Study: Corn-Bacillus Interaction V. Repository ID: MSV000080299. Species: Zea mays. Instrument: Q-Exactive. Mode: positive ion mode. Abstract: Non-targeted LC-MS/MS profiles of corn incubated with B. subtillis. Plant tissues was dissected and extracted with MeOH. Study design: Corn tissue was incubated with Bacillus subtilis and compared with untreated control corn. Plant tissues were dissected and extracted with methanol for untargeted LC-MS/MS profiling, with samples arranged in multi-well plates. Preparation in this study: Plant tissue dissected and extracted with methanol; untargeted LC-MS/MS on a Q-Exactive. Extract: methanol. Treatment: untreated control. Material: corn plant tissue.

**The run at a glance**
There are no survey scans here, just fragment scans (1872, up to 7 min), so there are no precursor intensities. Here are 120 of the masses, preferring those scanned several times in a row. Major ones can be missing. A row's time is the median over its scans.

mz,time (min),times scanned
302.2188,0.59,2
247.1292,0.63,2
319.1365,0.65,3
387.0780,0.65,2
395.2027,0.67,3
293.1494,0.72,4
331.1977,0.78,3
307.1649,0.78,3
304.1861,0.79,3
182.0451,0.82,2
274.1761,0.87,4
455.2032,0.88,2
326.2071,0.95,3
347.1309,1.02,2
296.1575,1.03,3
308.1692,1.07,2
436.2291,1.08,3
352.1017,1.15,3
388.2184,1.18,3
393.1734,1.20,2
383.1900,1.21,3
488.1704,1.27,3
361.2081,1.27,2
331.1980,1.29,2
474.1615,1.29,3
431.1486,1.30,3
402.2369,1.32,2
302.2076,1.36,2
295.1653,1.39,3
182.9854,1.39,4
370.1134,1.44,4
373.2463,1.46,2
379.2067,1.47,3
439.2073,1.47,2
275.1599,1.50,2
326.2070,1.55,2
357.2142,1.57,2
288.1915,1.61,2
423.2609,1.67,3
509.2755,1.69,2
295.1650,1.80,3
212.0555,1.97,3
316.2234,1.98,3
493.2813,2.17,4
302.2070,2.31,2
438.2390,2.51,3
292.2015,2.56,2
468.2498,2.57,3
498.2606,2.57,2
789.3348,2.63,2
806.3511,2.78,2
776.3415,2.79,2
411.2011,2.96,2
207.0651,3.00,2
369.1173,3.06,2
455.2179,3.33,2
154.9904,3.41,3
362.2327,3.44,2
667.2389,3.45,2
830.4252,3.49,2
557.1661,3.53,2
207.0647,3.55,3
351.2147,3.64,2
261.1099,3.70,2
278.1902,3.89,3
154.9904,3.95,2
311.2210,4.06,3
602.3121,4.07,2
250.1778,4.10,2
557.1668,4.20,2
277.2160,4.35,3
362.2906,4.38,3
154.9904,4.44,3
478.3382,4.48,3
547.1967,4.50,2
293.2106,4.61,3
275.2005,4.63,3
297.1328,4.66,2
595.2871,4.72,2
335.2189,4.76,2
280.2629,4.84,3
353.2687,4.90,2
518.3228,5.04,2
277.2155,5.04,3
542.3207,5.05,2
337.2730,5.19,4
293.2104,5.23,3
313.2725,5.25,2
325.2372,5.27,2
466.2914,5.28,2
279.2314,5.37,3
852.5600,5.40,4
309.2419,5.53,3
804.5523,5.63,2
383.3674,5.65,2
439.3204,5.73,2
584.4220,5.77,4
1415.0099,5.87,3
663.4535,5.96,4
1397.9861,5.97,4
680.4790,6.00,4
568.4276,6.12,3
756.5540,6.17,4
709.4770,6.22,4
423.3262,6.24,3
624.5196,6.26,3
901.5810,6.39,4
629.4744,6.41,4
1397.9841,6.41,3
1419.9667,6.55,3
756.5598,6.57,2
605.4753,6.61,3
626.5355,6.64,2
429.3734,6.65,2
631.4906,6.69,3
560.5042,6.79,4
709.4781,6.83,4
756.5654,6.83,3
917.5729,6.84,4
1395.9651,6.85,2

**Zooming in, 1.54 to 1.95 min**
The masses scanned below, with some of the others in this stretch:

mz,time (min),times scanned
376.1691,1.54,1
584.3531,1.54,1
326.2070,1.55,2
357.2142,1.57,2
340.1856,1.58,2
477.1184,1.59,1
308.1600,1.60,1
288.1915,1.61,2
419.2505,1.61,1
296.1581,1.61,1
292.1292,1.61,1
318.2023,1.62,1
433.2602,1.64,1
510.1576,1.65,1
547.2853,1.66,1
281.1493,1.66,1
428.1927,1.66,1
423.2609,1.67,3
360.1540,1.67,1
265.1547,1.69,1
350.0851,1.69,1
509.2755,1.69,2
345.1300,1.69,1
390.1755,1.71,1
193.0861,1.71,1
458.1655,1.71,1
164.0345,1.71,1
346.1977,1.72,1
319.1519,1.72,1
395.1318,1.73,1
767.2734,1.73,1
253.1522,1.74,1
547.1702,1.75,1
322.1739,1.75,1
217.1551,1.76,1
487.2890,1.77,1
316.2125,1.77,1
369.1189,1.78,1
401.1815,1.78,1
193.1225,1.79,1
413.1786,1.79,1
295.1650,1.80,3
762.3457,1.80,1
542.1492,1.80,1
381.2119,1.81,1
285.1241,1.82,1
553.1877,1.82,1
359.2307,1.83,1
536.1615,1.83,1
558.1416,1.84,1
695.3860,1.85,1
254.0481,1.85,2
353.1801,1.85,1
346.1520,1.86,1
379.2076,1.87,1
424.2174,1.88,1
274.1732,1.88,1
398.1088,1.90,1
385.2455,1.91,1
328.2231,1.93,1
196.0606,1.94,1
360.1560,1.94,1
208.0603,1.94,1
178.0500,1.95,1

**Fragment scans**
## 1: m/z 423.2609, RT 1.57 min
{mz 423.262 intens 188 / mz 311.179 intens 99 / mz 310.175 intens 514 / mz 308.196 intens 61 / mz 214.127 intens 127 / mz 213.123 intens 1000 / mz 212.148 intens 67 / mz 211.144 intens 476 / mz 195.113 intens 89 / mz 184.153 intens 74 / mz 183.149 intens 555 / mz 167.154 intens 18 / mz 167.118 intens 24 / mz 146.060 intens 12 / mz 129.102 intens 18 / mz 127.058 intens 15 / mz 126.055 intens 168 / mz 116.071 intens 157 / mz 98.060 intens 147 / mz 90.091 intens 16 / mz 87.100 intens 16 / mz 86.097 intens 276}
Ion C21H35N4O5+, likely [M+H]+ of C21H34N4O5; structure open. (p = 1.00). Class: Polypeptides.
Peak assignments:
  m/z 86.097 C5H12N+
  m/z 98.060 C5H8NO+
  m/z 116.071 C5H10NO2+
  m/z 126.055 C6H8NO2+
  m/z 183.149 C10H19N2O+
  m/z 195.113 C10H15N2O2+
  m/z 211.144 C11H19N2O2+
  m/z 213.123 C10H17N2O3+
  m/z 308.196 C16H26N3O3+
  m/z 310.175 C15H24N3O4+
  m/z 423.262 precursor
Ranked candidates for C21H34N4O5 [M+H]+:
  CC(C)CC(N)C(=O)N1CCCC1C(=O)N1CCCC1C(=O)N1CCCC1C(=O)O (in silico) (0.12)
  CCC(C)C(N)C(=O)N1CCCC1C(=O)N1CCCC1C(=O)N1CCCC1C(=O)O (in silico) (0.09)
  something else (0.79)

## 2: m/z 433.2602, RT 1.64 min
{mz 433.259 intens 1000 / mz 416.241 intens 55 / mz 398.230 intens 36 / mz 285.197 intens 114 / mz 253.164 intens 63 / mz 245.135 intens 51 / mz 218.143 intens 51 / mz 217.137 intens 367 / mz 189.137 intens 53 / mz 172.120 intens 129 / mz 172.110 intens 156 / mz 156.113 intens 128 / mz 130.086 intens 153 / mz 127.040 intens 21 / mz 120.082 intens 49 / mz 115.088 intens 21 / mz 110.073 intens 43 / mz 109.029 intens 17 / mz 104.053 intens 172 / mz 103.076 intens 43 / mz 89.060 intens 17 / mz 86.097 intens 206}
Small ions: 127.040 C6H7O3+, 115.088 C5H11N2O+, 103.076 C5H11O2+, 86.097 C5H12N+. Often a marker: 86.097 (leucine or isoleucine immonium); isomers are possible.

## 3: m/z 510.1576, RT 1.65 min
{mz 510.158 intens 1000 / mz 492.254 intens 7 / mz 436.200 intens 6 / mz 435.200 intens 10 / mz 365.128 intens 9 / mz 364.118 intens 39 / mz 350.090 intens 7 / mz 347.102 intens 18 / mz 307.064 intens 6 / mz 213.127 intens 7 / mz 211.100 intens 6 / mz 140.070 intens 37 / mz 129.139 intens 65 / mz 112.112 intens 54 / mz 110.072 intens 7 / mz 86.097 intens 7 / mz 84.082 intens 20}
Ion formula C21H29NNaO12+; adduct and structure open. This ion alone may not settle the call.

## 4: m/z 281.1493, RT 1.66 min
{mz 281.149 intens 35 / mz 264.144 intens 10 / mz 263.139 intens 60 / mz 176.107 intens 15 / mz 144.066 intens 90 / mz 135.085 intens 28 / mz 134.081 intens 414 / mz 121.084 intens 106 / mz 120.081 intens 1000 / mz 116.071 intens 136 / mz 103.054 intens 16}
Ion C14H21N2O4+, likely [M+H]+ of C14H20N2O4; structure open. (p = 1.00). Class: Carboxylic acids and derivatives.
Peak assignments:
  m/z 116.071 C5H10NO2+
  m/z 120.081 C8H10N+
  m/z 134.081 C5H12NO3+
  m/z 144.066 C6H10NO3+
  m/z 263.139 C14H19N2O3+
  m/z 281.149 precursor
Ranked candidates for C14H20N2O4 [M+H]+:
  COC(=O)C(NC(=O)C(N)Cc1ccccc1)C(C)O (in silico) (0.21)
  something else (0.79)

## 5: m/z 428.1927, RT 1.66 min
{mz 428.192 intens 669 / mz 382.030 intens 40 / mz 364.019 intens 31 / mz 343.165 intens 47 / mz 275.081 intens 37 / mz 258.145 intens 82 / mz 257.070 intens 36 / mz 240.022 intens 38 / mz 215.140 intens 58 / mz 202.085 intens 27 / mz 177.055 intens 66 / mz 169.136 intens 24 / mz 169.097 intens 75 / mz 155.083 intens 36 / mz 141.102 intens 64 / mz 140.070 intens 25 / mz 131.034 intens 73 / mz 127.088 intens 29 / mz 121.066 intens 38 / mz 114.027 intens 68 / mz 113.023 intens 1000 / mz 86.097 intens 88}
Small ions: 113.023 C5H5O3+, 86.097 C5H12N+.

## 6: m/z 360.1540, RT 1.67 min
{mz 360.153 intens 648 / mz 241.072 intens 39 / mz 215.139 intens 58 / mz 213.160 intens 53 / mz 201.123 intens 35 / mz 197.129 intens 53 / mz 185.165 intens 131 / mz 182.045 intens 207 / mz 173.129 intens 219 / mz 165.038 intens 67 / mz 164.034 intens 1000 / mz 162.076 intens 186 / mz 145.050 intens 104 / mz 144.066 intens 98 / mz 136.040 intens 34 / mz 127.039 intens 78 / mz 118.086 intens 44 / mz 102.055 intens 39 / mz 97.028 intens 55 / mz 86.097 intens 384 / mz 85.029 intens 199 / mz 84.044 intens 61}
Tentative composition C16H23N3NaO5+. This ion alone may not settle the call. (p = 0.54).
Peak assignments:
  m/z 84.044 C4H6NO+
  m/z 85.029 C4H5O2+
  m/z 86.097 C5H12N+
  m/z 97.028 C5H5O2+
  m/z 118.086 C5H12NO2+
  m/z 127.039 C6H7O3+
  m/z 144.066 C6H10NO3+
  m/z 145.050 C6H9O4+
  m/z 162.076 C6H12NO4+
  m/z 164.034 C8H6NO3+
  m/z 173.129 C8H17N2O2+
  m/z 182.045 C8H8NO4+
  m/z 185.165 C10H21N2O+
  m/z 213.160 C11H21N2O2+
  m/z 215.139 C10H19N2O3+
  m/z 360.153 precursor

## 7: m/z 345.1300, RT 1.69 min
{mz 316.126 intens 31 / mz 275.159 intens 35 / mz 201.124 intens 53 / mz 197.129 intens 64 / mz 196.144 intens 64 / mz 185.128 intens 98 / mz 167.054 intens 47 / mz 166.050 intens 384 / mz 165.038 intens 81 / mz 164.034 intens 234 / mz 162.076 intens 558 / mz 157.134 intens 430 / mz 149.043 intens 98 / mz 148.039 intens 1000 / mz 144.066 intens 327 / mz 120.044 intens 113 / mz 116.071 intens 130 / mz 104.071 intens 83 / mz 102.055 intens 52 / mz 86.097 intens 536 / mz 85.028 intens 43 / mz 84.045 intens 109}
Tentative composition C14H21N2O8+. This ion alone may not settle the call. (p = 0.51).
Peak assignments:
  m/z 84.045 C4H6NO+
  m/z 85.028 C4H5O2+
  m/z 86.097 C5H12N+
  m/z 102.055 C4H8NO2+
  m/z 104.071 C4H10NO2+
  m/z 116.071 C5H10NO2+
  m/z 120.044 C7H6NO+
  m/z 144.066 C6H10NO3+
  m/z 148.039 C8H6NO2+
  m/z 157.134 C8H17N2O+
  m/z 162.076 C6H12NO4+
  m/z 164.034 C8H6NO3+
  m/z 166.050 C8H8NO3+
  m/z 185.128 C9H17N2O2+
  m/z 197.129 C10H17N2O2+
  m/z 201.124 C9H17N2O3+

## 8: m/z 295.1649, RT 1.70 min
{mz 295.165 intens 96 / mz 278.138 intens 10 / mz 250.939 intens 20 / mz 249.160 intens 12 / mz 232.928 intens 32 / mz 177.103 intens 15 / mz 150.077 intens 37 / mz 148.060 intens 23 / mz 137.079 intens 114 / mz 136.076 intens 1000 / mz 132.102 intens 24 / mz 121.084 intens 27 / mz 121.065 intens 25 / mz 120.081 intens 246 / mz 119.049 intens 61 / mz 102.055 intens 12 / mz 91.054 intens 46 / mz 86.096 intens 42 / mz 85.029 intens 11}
[M+H]+ of H-Tyr-Leu-OH (C15H22N2O4); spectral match. CC(C)CC(NC(=O)C(N)Cc1ccc(O)cc1)C(=O)O Could also be H-Tyr-Ile-OH (CCC(C)C(NC(=O)C(N)Cc1ccc(O)cc1)C(=O)O).
Peak assignments:
  m/z 86.096 C5H12N+
  m/z 91.054 C7H7+
  m/z 119.049 C8H7O+
  m/z 120.081 C8H10N+
  m/z 121.065 C8H9O+
  m/z 132.102 C6H14NO2+
  m/z 136.076 C8H10NO+
  m/z 177.103 C10H13N2O+
  m/z 249.160 C14H21N2O2+
  m/z 278.138 C15H20NO4+
  m/z 295.165 precursor

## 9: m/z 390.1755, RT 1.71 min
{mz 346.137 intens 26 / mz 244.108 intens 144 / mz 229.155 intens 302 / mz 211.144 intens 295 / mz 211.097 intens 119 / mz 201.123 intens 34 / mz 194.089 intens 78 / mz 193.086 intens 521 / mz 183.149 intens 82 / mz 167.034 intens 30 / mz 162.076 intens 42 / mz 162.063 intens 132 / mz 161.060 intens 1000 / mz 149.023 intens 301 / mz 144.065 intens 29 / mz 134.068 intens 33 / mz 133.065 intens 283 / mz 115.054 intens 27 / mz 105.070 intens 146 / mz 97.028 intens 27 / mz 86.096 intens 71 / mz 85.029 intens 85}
[M+NH4]+ of C17H24O9: Syringin, COc1cc(C=CCO)cc(OC)c1OC1OC(CO)C(O)C(O)C1O, or an isomer much like it. (p = 1.00).
Peak assignments:
  m/z 85.029 C4H5O2+
  m/z 105.070 C8H9+
  m/z 133.065 C9H9O+
  m/z 149.023 C8H5O3+
  m/z 161.060 C10H9O2+
  m/z 162.076 C6H12NO4+
  m/z 193.086 C11H13O3+
  m/z 211.097 C11H15O4+
  m/z 244.108 C15H16O3+•
Ranked candidates for C17H24O9 [M+NH4]+:
  Syringin, COc1cc(C=CCO)cc(OC)c1OC1OC(CO)C(O)C(O)C1O (0.49)
  something else (0.51)

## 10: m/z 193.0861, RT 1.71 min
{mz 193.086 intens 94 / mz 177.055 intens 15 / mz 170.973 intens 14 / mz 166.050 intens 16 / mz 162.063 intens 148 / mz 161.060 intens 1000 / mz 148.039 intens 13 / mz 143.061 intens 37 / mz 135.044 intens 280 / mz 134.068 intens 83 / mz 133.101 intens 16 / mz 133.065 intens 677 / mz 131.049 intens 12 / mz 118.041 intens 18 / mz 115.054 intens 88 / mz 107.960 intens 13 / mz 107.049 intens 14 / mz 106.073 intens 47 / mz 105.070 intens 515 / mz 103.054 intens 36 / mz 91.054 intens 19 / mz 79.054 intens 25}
Ion formula C11H13O3+; adduct and structure open. (p = 1.00).
Peak assignments:
  m/z 105.070 C8H9+
  m/z 115.054 C9H7+
  m/z 133.065 C9H9O+
  m/z 135.044 C8H7O2+
  m/z 161.060 C10H9O2+
  m/z 193.086 precursor

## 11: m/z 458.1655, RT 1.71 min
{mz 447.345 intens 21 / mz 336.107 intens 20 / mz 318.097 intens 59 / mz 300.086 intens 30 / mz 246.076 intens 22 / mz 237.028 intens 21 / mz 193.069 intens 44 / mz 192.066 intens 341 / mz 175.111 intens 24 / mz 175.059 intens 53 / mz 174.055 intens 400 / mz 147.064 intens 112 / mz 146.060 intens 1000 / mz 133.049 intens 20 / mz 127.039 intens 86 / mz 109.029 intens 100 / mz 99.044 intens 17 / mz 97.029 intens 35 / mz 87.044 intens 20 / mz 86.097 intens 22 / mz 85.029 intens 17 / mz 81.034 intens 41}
Tentative composition C20H28NO11+. (p = 0.66).
Peak assignments:
  m/z 81.034 C5H5O+
  m/z 109.029 C6H5O2+
  m/z 127.039 C6H7O3+
  m/z 146.060 C9H8NO+
  m/z 174.055 C10H8NO2+
  m/z 192.066 C10H10NO3+

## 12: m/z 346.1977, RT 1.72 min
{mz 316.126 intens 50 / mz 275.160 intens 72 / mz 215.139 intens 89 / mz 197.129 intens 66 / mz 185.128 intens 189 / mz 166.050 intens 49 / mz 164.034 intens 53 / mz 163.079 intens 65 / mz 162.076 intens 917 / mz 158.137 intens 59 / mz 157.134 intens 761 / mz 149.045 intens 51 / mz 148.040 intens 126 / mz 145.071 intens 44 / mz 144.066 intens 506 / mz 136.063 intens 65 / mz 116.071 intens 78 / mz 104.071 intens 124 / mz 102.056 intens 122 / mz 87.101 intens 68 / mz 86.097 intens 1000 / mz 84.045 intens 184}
Ion C15H28N3O6+, likely [M+H]+ of C15H27N3O6; structure open. (p = 0.97).
Peak assignments:
  m/z 84.045 C4H6NO+
  m/z 86.097 C5H12N+
  m/z 104.071 C4H10NO2+
  m/z 116.071 C5H10NO2+
  m/z 144.066 C6H10NO3+
  m/z 148.040 C8H6NO2+
  m/z 157.134 C8H17N2O+
  m/z 162.076 C6H12NO4+
  m/z 164.034 C8H6NO3+
  m/z 166.050 C8H8NO3+
  m/z 185.128 C9H17N2O2+
  m/z 197.129 C10H17N2O2+
  m/z 215.139 C10H19N2O3+
  m/z 275.160 C12H23N2O5+

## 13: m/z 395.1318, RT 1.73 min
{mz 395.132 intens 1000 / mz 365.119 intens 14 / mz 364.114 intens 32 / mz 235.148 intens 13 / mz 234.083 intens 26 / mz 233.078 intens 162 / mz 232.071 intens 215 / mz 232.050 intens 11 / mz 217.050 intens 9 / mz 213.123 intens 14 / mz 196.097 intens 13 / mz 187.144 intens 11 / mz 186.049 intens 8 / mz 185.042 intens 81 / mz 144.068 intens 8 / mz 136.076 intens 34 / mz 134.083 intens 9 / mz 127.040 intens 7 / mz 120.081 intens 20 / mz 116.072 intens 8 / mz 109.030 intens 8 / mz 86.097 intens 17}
Elutes with scan 9, and the two masses fit one molecule, C17H24O9, as [M+NH4]+ there and [M+Na]+ here. Likely Syringin, COc1cc(C=CCO)cc(OC)c1OC1OC(CO)C(O)C(O)C1O or a close isomer (C17H24O9, [M+Na]+). (p = 0.88). Class: Organooxygen compounds.
Peak assignments:
  m/z 185.042 C6H10NaO5+
  m/z 217.050 C12H9O4+
  m/z 232.071 C11H13NaO4+•
  m/z 233.078 C11H14NaO4+
  m/z 364.114 C16H21NaO8+•
  m/z 395.132 precursor

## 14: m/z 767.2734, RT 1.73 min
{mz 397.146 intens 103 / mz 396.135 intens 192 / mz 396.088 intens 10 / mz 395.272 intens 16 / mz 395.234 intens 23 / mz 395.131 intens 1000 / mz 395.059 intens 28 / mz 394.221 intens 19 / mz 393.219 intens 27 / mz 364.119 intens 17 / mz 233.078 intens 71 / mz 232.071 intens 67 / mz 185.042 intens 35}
Appears at about the same time as scan 9, and the two masses fit one molecule, C17H24O9, as [M+NH4]+ there and [2M+Na]+ here. The ion is then C34H48NaO18+.
Peak assignments:
  m/z 233.078 C11H14NaO4+

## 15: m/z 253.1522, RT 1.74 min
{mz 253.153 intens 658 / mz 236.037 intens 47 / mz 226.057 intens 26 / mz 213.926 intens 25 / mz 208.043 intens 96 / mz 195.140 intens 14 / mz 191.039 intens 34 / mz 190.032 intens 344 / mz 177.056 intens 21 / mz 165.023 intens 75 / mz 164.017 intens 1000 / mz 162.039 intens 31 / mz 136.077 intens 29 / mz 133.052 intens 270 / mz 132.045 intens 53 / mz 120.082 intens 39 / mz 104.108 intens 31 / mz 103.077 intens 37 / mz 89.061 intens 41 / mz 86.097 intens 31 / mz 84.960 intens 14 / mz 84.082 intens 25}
Tentative composition C11H22N2NaO3+. This ion alone may not settle the call. Much of the strong signal is not assigned to this ion.

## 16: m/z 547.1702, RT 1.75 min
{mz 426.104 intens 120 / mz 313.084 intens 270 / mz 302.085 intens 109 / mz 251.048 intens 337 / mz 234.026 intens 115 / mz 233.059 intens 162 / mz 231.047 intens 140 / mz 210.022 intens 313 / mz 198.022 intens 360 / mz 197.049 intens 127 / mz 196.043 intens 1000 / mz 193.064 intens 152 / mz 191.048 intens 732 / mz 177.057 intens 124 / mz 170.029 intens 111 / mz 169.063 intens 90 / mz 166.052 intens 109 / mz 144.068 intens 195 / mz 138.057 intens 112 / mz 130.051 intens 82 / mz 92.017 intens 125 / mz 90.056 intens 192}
Tentative composition C21H31N4O11S+. (p = 0.63).
Peak assignments:
  m/z 90.056 C3H8NO2+
  m/z 92.017 C2H6NOS+
  m/z 144.068 C9H8N2+•
  m/z 170.029 C3H8NO7+
  m/z 196.043 C9H10NO2S+
  m/z 198.022 C8H8NO3S+
  m/z 210.022 C9H8NO3S+
  m/z 313.084 C13H17N2O5S+

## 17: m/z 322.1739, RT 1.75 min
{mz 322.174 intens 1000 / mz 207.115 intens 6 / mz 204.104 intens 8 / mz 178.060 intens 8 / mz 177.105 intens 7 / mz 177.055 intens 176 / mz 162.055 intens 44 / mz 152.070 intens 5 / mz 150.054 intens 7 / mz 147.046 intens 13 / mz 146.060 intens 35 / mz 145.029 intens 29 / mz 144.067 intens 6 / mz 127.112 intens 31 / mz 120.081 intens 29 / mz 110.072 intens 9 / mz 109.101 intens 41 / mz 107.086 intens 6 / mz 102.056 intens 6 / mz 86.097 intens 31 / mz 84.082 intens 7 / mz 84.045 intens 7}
Tentative composition C14H25N3NaO4+. This spectrum alone may not be enough to confirm it. (p = 0.64).
Peak assignments:
  m/z 84.045 C4H6NO+
  m/z 84.082 C5H10N+
  m/z 86.097 C5H12N+
  m/z 109.101 C8H13+
  m/z 110.072 C5H8N3+
  m/z 120.081 C8H10N+
  m/z 127.112 C8H15O+
  m/z 145.029 C9H5O2+
  m/z 146.060 C9H8NO+
  m/z 150.054 C8H8NO2+
  m/z 162.055 C9H8NO2+
  m/z 177.055 C10H9O3+
  m/z 322.174 precursor
Ranked candidates for C14H25N3O4 [M+Na]+:
  Leu-Ala-Pro, CC(C)CC(N)C(=O)NC(C)C(=O)N1CCCC1C(=O)O (0.12)
  Ile-Ala-Pro, CCC(C)C(N)C(=O)NC(C)C(=O)N1CCCC1C(=O)O (0.05)
  something else (0.83)

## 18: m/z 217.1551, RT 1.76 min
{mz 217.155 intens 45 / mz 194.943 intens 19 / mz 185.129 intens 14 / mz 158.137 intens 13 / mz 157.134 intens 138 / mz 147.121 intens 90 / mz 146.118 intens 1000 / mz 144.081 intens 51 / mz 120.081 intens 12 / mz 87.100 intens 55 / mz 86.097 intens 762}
Ion C10H21N2O3+, likely [M+H]+ of C10H20N2O3; structure open. (p = 0.98). Class: Carboxylic acids and derivatives.
Peak assignments:
  m/z 86.097 C5H12N+
  m/z 146.118 C7H16NO2+
  m/z 157.134 C8H17N2O+
  m/z 217.155 precursor

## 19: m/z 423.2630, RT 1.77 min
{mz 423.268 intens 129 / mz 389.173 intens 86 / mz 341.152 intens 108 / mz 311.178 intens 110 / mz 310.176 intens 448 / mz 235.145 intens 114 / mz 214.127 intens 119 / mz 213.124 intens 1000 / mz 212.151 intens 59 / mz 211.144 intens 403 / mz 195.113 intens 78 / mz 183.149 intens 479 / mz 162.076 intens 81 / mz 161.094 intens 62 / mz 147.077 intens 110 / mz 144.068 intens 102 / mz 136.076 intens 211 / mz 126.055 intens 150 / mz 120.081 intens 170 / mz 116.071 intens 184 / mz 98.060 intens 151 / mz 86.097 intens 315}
Ion C21H35N4O5+, likely [M+H]+ of C21H34N4O5; structure open. (p = 0.95).
Peak assignments:
  m/z 86.097 C5H12N+
  m/z 98.060 C5H8NO+
  m/z 116.071 C5H10NO2+
  m/z 120.081 C8H10N+
  m/z 126.055 C6H8NO2+
  m/z 136.076 C8H10NO+
  m/z 144.068 C9H8N2+•
  m/z 147.077 C5H11N2O3+
  m/z 162.076 C6H12NO4+
  m/z 183.149 C10H19N2O+
  m/z 195.113 C10H15N2O2+
  m/z 211.144 C11H19N2O2+
  m/z 213.124 C10H17N2O3+
  m/z 235.145 C13H19N2O2+
  m/z 310.176 C15H24N3O4+
Ranked candidates for C21H34N4O5 [M+H]+:
  CC(C)CC(N)C(=O)N1CCCC1C(=O)N1CCCC1C(=O)N1CCCC1C(=O)O (in silico) (0.12)
  CCC(C)C(N)C(=O)N1CCCC1C(=O)N1CCCC1C(=O)N1CCCC1C(=O)O (in silico) (0.09)
  something else (0.79)

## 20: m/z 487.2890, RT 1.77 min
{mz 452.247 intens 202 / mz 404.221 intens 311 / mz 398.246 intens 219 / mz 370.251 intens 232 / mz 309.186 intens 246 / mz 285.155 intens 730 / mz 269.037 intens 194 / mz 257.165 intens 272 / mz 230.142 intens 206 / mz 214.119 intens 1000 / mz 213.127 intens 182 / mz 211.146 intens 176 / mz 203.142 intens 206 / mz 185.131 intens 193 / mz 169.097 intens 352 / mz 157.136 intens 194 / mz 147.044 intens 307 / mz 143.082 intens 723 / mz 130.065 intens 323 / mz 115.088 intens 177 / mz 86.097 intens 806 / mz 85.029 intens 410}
Tentative composition C21H39N6O7+. (p = 0.50).
Peak assignments:
  m/z 85.029 C4H5O2+
  m/z 86.097 C5H12N+
  m/z 130.065 C9H8N+
  m/z 143.082 C6H11N2O2+
  m/z 147.044 C9H7O2+
  m/z 169.097 C8H13N2O2+
  m/z 185.131 C14H17+
  m/z 203.142 C14H19O+
  m/z 213.127 C15H17O+
  m/z 214.119 C9H16N3O3+
  m/z 230.142 C14H18N2O+•
  m/z 257.165 C16H21N2O+
  m/z 285.155 C12H21N4O4+

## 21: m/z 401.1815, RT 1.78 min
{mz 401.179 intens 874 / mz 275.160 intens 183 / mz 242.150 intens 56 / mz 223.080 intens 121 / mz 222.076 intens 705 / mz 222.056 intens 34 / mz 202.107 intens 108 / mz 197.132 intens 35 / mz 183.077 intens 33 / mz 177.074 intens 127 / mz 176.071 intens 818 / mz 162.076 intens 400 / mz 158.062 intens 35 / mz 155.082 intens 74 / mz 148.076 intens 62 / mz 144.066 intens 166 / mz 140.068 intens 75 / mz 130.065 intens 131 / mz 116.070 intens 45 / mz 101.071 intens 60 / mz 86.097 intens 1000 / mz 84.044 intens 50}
Small ions: 144.066 C6H10NO3+, 130.065 C9H8N+, 101.071 C4H9N2O+, 86.097 C5H12N+, 84.044 C4H6NO+. Often a marker: 86.097 (leucine or isoleucine immonium); isomers are possible. Candidate ion formulas, none certain: C20H25N4O5+, score 0.22.

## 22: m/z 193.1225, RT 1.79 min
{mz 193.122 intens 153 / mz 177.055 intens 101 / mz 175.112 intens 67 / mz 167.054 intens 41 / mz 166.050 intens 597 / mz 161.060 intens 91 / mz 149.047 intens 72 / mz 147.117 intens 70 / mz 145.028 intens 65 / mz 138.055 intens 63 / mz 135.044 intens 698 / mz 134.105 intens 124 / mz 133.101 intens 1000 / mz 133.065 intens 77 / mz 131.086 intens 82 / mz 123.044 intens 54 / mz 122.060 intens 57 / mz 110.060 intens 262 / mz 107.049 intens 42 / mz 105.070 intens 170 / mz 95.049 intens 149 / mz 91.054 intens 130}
Ion C12H17O2+, likely [M+H]+ of C12H16O2; structure open. (p = 0.90).
Peak assignments:
  m/z 91.054 C7H7+
  m/z 95.049 C6H7O+
  m/z 105.070 C8H9+
  m/z 107.049 C7H7O+
  m/z 123.044 C7H7O2+
  m/z 131.086 C10H11+
  m/z 133.065 C9H9O+
  m/z 133.101 C10H13+
  m/z 135.044 C8H7O2+
  m/z 147.117 C11H15+
  m/z 175.112 C12H15O+
  m/z 193.122 precursor

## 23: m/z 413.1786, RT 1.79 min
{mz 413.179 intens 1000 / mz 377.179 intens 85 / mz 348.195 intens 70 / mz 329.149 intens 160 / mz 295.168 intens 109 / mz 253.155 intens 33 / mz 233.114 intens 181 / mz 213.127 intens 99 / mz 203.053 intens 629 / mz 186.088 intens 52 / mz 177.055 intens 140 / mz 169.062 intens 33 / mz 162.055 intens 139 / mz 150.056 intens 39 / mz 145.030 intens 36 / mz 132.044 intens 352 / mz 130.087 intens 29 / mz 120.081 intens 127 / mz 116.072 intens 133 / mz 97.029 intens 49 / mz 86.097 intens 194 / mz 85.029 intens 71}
Mass differences fit C6H12O6 to 233.114. Small ions: 120.081 C8H10N+, 86.097 C5H12N+, 85.029 C4H5O2+. Often a marker: 120.081 (phenylalanine immonium), 86.097 (leucine or isoleucine immonium); isomers are possible.

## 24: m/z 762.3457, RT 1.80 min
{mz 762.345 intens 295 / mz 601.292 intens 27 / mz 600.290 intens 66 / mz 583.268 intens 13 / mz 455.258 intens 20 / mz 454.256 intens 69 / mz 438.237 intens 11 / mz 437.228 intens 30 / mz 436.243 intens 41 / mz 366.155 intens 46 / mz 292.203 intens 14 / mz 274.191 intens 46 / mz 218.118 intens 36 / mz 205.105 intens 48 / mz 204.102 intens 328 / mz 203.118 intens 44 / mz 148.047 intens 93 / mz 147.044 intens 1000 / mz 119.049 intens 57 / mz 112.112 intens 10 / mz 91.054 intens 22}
Ion C37H52N3O14+, likely [M+H]+ of C37H51N3O14; structure open. (p = 0.86).
Peak assignments:
  m/z 119.049 C8H7O+
  m/z 147.044 C9H7O2+
  m/z 203.118 C12H15N2O+
  m/z 204.102 C12H14NO2+
  m/z 274.191 C16H24N3O+
  m/z 366.155 C18H24NO7+
  m/z 436.243 C22H34N3O6+
  m/z 454.256 C22H36N3O7+
  m/z 600.290 C31H42N3O9+
  m/z 762.345 precursor
Ranked candidates for C37H51N3O14 [M+H]+:
  O=C(C=Cc1ccc(OC2OC(CO)C(O)C(O)C2O)cc1)NCCCCNCCCNC(=O)C=Cc1ccc(OC2OC(CO)C(O)C(O)C2O)cc1 (in silico) (0.13)
  something else (0.87)

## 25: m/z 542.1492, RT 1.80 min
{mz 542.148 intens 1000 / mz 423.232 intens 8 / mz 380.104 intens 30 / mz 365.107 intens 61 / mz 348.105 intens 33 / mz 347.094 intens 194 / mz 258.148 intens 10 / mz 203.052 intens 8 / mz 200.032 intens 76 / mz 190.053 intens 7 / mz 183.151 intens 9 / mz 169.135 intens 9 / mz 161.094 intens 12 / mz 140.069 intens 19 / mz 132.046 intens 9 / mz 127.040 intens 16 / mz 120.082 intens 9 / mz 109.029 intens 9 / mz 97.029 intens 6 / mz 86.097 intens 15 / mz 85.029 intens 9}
Ion C21H29NNaO14+, likely [M+Na]+ of C21H29NO14; structure open. (p = 0.95).
Peak assignments:
  m/z 85.029 C4H5O2+
  m/z 86.097 C5H12N+
  m/z 109.029 C6H5O2+
  m/z 127.040 C6H7O3+
  m/z 140.069 C5H11NNaO2+
  m/z 161.094 C9H14NaO+
  m/z 200.032 C9H7NNaO3+
  m/z 203.052 C6H12NaO6+
  m/z 347.094 C12H20NaO10+
  m/z 348.105 C15H19NNaO7+
  m/z 380.104 C10H22NO14+
  m/z 542.148 precursor
Ranked candidates for C21H29NO14 [M+Na]+:
  COc1ccc2c(c1)OC(OC1OC(COC3OC(CO)C(O)C(O)C3O)C(O)C(O)C1O)C(=O)N2 (in silico) (0.15)
  O=C1C(COC2OC(COC3OC(CO)C(O)C(O)C3O)C(O)C(O)C2O)Oc2ccccc2N1O (in silico) (0.03)
  something else (0.82)

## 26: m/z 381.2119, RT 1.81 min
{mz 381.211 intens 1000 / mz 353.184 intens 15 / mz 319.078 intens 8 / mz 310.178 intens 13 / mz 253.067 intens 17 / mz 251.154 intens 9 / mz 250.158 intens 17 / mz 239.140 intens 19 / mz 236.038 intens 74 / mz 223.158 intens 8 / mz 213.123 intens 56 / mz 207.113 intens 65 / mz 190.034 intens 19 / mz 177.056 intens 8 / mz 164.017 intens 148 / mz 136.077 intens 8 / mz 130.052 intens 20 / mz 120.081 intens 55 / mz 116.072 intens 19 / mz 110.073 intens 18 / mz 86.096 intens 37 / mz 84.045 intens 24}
Small ions: 136.077 C8H10NO+, 120.081 C8H10N+, 86.096 C5H12N+, 84.045 C4H6NO+. Often a marker: 120.081 (phenylalanine immonium), 86.096 (leucine or isoleucine immonium), 84.045 (glutamate or glutamine fragment); isomers are possible.

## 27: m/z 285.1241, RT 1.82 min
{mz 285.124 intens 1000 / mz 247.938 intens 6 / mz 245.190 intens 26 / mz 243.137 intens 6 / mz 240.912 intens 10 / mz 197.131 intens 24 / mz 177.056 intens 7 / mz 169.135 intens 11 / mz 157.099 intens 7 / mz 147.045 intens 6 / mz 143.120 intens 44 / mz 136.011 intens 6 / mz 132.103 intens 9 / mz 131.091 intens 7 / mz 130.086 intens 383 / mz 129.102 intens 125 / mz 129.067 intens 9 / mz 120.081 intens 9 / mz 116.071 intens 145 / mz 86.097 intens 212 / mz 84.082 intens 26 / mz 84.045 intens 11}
Ion C11H22N2NaO3S+, likely [M+Na]+ of C11H22N2O3S; structure open. This ion alone may not settle the call. (p = 0.89).
Peak assignments:
  m/z 84.082 C5H10N+
  m/z 86.097 C5H12N+
  m/z 116.071 C5H10NO2+
  m/z 129.102 C6H13N2O+
  m/z 130.086 C6H12NO2+
  m/z 285.124 precursor

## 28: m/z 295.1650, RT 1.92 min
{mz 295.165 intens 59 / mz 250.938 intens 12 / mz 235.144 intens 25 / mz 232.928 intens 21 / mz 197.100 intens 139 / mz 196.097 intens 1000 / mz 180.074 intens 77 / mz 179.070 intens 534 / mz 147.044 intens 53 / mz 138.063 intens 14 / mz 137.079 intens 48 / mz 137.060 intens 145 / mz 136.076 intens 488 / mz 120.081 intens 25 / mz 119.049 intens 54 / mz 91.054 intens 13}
Ion C15H23N2O4+, likely [M+H]+ of C15H22N2O4; structure open. (p = 0.96). Class: Carboxylic acids and derivatives.
Peak assignments:
  m/z 119.049 C8H7O+
  m/z 136.076 C8H10NO+
  m/z 137.060 C8H9O2+
  m/z 147.044 C9H7O2+
  m/z 179.070 C10H11O3+
  m/z 196.097 C10H14NO3+
  m/z 295.165 precursor
Ranked candidates for C15H22N2O4 [M+H]+:
  COC(=O)C(Cc1ccc(O)cc1)NC(=O)C(N)C(C)C (0.18)
  something else (0.82)

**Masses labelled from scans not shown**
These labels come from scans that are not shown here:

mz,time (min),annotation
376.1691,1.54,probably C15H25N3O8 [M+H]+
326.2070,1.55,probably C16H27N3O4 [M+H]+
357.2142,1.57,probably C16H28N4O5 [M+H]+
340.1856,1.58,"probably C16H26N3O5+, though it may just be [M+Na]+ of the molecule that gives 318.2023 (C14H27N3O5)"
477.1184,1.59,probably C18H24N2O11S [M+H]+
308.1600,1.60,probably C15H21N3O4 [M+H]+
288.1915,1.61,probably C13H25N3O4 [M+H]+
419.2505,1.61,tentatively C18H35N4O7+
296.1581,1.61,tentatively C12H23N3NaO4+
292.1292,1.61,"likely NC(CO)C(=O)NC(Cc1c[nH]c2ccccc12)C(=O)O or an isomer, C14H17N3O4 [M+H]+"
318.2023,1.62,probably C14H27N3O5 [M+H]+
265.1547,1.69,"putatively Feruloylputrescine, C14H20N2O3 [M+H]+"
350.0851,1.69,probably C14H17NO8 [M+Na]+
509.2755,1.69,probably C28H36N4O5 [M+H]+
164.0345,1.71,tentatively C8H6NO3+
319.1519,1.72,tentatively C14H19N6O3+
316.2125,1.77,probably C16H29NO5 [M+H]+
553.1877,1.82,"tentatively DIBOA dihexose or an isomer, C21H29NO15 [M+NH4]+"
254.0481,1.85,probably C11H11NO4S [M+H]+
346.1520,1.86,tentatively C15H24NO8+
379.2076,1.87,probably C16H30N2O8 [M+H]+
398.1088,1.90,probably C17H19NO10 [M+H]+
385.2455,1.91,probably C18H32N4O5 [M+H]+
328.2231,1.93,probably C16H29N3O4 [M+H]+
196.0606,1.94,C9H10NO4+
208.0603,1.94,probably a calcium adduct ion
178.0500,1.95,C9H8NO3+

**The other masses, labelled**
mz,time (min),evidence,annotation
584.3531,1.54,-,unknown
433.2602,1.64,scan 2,unknown
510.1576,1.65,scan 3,probably C21H29NNaO12+
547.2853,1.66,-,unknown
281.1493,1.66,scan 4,probably C14H20N2O4 [M+H]+
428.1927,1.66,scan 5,unknown
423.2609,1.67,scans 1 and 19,probably C21H34N4O5 [M+H]+
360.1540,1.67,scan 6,tentatively C16H23N3NaO5+
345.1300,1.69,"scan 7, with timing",probably [M+NH4]+ of the molecule that gives 350.0851 (C14H17NO8)
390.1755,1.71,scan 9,"Syringin or an isomer, C17H24O9 [M+NH4]+"
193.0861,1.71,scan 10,C11H13O3+
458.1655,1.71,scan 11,tentatively C20H28NO11+
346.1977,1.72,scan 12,probably C15H27N3O6 [M+H]+
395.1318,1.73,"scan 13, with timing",probably [M+Na]+ of the molecule that gives 390.1755 (Syringin or an isomer)
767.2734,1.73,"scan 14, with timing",probably [2M+Na]+ of the molecule that gives 390.1755 (Syringin or an isomer)
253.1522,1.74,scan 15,tentatively C11H22N2NaO3+ (the spectrum may be mixed)
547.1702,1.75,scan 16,tentatively C21H31N4O11S+
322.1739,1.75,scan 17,tentatively C14H25N3NaO4+
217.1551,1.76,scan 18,probably C10H20N2O3 [M+H]+
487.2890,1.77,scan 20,tentatively C21H39N6O7+
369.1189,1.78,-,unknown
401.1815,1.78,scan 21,unknown
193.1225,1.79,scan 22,probably C12H16O2 [M+H]+
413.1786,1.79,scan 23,unknown
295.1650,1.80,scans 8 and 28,"putatively H-Tyr-Leu-OH or an isomer, C15H22N2O4 [M+H]+"
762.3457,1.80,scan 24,probably C37H51N3O14 [M+H]+
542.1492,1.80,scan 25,probably C21H29NO14 [M+Na]+
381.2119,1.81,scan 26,unknown
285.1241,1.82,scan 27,probably C11H22N2O3S [M+Na]+
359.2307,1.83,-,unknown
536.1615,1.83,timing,probably [M+H]+ of the molecule that gives 553.1877 (tentatively DIBOA dihexose or an isomer)
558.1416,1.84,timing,probably [M+Na]+ of the molecule that gives 553.1877 (tentatively DIBOA dihexose or an isomer)
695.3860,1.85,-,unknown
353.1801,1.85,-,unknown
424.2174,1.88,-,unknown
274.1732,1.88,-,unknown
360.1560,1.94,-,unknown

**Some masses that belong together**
- At 1.69 min, 2 masses probably come from one molecule, C14H17NO8: 350.0851 [M+Na]+ and 345.1300 [M+NH4]+.
- At 1.71 min, 3 masses probably come from one molecule, Syringin or an isomer (C17H24O9): 390.1755 [M+NH4]+, 395.1318 [M+Na]+ and 767.2734 [2M+Na]+.
- At 1.82 min, 3 masses probably come from one molecule, tentatively DIBOA dihexose or an isomer (C21H29NO15): 553.1877 [M+NH4]+, 536.1615 [M+H]+ and 558.1416 [M+Na]+.